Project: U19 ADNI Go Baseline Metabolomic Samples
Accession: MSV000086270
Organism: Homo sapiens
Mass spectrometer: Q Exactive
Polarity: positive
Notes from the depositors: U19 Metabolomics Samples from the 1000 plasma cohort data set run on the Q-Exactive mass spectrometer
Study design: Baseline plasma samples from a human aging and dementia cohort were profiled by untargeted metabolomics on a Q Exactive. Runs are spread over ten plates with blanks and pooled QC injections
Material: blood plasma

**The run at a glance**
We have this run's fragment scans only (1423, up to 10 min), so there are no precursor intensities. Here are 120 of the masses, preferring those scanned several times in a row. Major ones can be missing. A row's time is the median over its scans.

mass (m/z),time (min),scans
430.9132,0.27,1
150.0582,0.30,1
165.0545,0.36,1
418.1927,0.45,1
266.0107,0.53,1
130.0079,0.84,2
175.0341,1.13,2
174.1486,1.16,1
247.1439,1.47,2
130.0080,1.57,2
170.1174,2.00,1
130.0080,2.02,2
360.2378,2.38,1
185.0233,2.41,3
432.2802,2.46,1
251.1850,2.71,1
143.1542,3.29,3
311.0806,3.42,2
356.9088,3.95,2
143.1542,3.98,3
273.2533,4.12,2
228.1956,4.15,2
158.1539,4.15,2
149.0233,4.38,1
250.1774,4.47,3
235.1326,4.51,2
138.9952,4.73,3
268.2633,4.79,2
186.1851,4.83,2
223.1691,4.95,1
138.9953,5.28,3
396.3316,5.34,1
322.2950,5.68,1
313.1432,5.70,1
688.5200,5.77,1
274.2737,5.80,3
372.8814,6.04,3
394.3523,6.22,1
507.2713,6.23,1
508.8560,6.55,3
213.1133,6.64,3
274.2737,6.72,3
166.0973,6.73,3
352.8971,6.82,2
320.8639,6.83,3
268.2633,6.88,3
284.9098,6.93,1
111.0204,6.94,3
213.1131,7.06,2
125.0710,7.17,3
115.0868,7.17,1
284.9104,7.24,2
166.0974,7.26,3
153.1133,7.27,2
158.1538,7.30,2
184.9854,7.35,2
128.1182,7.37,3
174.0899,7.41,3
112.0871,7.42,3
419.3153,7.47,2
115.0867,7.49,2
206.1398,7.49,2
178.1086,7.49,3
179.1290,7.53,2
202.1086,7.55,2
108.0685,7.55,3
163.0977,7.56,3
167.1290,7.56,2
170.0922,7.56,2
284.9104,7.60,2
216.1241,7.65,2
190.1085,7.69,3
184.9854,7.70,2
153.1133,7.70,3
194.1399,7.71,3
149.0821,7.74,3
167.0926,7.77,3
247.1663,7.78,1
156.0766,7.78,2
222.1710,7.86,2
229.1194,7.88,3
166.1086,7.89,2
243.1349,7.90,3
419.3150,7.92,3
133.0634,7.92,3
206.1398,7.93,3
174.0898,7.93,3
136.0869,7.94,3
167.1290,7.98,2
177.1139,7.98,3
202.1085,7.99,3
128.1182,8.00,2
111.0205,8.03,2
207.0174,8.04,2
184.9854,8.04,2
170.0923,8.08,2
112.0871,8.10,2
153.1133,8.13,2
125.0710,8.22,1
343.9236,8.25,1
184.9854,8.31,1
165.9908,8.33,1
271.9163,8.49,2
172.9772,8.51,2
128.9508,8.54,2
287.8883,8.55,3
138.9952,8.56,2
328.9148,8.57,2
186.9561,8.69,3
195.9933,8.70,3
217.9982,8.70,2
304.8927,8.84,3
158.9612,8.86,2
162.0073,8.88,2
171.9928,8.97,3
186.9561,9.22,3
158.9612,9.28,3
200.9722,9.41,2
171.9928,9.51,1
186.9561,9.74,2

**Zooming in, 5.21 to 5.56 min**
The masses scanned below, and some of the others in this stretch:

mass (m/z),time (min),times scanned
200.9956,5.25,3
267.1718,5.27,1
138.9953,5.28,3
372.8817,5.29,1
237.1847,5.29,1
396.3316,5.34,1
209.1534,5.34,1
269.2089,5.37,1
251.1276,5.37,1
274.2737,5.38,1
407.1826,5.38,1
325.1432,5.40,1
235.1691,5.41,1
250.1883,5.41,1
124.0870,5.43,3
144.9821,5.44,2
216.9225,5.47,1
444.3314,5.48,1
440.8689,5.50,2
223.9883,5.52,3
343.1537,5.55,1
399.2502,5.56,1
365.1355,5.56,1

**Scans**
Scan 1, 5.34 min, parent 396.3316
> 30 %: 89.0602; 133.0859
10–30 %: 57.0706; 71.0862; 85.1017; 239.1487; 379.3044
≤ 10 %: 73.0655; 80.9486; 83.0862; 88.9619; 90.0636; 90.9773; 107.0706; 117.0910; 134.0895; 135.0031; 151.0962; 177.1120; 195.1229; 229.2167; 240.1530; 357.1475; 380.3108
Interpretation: Tentatively 2-[2-[2-[2-(2-decoxyethoxy)ethoxy]ethoxy]ethoxy]ethanol, CCCCCCCCCCOCCOCCOCCOCCOCCO or a related isomer (C20H42O6, [M+NH4]+). Estimated probability 0.52. Likely class: Organooxygen compounds.
Peaks:
  m/z 57.0706 C4H9+
  m/z 71.0862 C5H11+
  m/z 85.1017 C6H13+
  m/z 89.0602 C4H9O2+
  m/z 133.0859 C6H13O3+
  m/z 177.1120 C8H17O4+
  m/z 239.1487 C10H23O6+
  m/z 379.3044 C20H43O6+

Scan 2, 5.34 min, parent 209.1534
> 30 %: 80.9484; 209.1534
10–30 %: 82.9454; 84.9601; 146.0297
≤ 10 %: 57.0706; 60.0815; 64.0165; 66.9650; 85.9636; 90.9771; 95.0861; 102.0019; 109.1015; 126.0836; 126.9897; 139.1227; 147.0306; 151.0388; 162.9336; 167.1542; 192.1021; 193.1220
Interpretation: The ion is C13H21O2+. This scan alone may not settle the call.

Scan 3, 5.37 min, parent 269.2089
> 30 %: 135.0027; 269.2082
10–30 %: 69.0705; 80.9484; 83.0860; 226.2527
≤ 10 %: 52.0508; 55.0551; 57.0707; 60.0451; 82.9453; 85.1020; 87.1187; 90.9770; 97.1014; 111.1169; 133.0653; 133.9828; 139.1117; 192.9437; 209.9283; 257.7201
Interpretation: The ion is C14H30NaO3+. This ion alone may not settle the call.

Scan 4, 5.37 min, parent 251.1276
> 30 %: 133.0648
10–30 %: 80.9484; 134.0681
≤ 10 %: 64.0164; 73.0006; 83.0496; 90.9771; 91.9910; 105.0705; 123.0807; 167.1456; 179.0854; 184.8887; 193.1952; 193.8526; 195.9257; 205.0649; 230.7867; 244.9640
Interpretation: Likely formula C14H18O4 ([M+H]+, ion C14H19O4+). Estimated probability 0.88.
Peaks:
  m/z 133.0648 C9H9O+
Candidates for C14H18O4 [M+H]+, with the chance of each:
  Cinoxate, CCOCCOC(=O)C=Cc1ccc(OC)cc1 (48%)
  not listed (52%)

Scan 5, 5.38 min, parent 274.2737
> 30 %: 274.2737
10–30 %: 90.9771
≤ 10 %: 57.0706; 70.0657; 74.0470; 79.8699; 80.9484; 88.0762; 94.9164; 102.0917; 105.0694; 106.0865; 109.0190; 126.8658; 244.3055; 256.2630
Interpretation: The ion is C16H36NO2+.

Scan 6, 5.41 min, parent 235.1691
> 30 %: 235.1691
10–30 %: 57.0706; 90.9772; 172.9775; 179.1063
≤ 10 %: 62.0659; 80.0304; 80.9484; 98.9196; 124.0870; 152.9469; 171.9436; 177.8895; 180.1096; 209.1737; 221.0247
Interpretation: Likely 3,5-Ditert-butyl-4-hydroxybenzaldehyde, CC(C)(C)c1cc(C=O)cc(C(C)(C)C)c1O (C15H22O2, [M+H]+).

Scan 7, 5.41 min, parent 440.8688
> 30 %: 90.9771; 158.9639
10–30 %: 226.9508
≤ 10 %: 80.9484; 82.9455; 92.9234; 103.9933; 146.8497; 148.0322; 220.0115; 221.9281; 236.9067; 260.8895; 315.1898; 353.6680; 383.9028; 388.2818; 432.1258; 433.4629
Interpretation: Reads as inorganic or metal-containing ion. Estimated probability 0.80.

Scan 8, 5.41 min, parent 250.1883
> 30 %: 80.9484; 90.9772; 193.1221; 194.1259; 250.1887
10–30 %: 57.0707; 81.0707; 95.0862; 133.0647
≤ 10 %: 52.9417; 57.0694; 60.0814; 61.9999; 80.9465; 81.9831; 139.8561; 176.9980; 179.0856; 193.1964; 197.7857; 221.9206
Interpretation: Best ion formula, uncertain: C16H25O2+. The selected precursor is its M+1 isotope peak.

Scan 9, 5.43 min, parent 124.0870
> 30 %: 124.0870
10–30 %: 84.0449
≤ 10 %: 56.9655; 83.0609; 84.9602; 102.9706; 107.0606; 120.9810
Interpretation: Best ion formula, uncertain: C6H10N3+.

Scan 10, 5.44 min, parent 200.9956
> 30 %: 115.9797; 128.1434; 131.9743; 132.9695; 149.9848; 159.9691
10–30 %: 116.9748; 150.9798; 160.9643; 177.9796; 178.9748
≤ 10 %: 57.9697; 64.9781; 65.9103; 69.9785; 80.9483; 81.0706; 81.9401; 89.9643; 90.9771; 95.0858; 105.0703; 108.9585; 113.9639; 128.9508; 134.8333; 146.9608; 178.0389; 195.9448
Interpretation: Reads as inorganic or metal-containing ion. Estimated probability 0.80.

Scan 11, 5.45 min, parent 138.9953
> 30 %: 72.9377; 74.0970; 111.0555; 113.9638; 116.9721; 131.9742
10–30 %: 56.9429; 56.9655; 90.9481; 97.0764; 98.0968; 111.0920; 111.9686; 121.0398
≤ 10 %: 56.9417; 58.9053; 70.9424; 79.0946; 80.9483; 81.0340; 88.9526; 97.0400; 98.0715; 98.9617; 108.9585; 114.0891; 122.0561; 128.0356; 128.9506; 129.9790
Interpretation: Reads as inorganic or metal-containing ion. Estimated probability 0.80.

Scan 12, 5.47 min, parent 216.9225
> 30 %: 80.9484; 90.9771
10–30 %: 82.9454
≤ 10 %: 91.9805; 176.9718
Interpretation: Probably not a sample metabolite as such: salt cluster ion, C2O2ClF3Na3+. Estimated probability 0.97.

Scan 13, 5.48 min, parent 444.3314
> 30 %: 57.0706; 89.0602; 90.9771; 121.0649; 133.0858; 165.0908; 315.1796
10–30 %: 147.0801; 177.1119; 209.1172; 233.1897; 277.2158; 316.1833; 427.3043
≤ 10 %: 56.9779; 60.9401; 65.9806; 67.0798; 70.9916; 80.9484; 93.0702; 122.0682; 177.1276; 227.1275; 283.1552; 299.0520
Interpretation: Likely CC(C)(C)CC(C)(C)c1ccc(OCCOCCOCCOCCOCCO)cc1 (C24H42O6, [M+NH4]+). Estimated probability 0.76. Likely class: Benzene and substituted derivatives.
Peaks:
  m/z 57.0706 C4H9+ (piece *C(C)(C)C)
  m/z 93.0702 C7H9+
  m/z 121.0649 C8H9O+
  m/z 147.0801 C10H11O+
  m/z 165.0908 C10H13O2+
  m/z 177.1276 C12H17O+
  m/z 209.1172 C12H17O3+
  m/z 227.1275 C12H19O4+
  m/z 233.1897 C16H25O+ (piece *CCOc1ccc(C(C)(C)CC(C)(C)C)cc1)
  m/z 315.1796 C16H27O6+ (piece *c1ccc(OCCOCCOCCOCCOCCO)cc1)
  m/z 427.3043 C24H43O6+
Candidates for C24H42O6 [M+NH4]+, with the chance of each:
  CC(C)(C)CC(C)(C)c1ccc(OCCOCCOCCOCCOCCO)cc1 (76%)
  not listed (24%)

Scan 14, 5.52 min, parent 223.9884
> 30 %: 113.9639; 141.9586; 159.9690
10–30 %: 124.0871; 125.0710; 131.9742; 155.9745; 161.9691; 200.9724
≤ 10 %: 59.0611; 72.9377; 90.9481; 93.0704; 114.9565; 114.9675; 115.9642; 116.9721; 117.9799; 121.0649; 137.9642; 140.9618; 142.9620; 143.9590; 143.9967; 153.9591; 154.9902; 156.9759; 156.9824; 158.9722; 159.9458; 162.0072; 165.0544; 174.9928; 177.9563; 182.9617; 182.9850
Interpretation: Reads as inorganic or metal-containing ion. Estimated probability 0.80.

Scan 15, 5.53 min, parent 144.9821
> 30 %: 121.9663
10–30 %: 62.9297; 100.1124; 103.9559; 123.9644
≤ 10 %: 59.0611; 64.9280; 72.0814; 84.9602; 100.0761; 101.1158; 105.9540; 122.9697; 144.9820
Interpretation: Reads as inorganic or metal-containing ion. Estimated probability 0.80.

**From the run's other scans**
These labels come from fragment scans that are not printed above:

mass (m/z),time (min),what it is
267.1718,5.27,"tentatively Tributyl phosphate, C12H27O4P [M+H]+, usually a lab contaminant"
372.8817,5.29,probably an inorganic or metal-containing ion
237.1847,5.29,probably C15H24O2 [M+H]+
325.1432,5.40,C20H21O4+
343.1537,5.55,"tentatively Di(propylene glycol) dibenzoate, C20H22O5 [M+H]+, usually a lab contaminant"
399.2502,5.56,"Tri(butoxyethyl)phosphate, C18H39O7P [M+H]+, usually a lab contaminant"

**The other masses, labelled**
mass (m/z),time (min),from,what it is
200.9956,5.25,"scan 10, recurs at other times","probably an inorganic or metal-containing ion (perhaps background, or a peak's tail)"
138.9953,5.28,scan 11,probably an inorganic or metal-containing ion
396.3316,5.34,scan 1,"tentatively 2-[2-[2-[2-(2-decoxyethoxy)ethoxy]ethoxy]ethoxy]ethanol or an isomer, C20H42O6 [M+NH4]+, usually a lab contaminant"
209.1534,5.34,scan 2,probably C13H21O2+
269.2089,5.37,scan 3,probably C14H30NaO3+
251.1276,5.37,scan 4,probably C14H18O4 [M+H]+
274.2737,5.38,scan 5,probably C16H36NO2+
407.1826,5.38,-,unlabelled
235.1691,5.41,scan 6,"likely 3,5-Ditert-butyl-4-hydroxybenzaldehyde, C15H22O2 [M+H]+, usually a lab contaminant"
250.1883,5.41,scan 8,perhaps an isotope peak of C16H25O2+
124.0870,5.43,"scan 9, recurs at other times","tentatively C6H10N3+ (perhaps background, or a peak's tail)"
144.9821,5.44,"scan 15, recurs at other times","probably an inorganic or metal-containing ion (perhaps background, or a peak's tail)"
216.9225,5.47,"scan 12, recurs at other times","probably a salt cluster ion (perhaps background, or a peak's tail)"
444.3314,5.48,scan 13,"likely CC(C)(C)CC(C)(C)c1ccc(OCCOCCOCCOCCOCCO)cc1, C24H42O6 [M+NH4]+, usually a lab contaminant"
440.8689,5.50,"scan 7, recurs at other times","probably an inorganic or metal-containing ion (perhaps background, or a peak's tail)"
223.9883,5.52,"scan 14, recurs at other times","probably an inorganic or metal-containing ion (perhaps background, or a peak's tail)"
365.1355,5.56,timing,"probably [M+Na]+ of the molecule that gives 343.1537 (tentatively Di(propylene glycol) dibenzoate), usually a lab contaminant"

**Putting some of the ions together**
- At 5.55 min, 2 masses probably come from one molecule, tentatively Di(propylene glycol) dibenzoate (C20H22O5), usually a lab contaminant: 343.1537 [M+H]+ and 365.1355 [M+Na]+.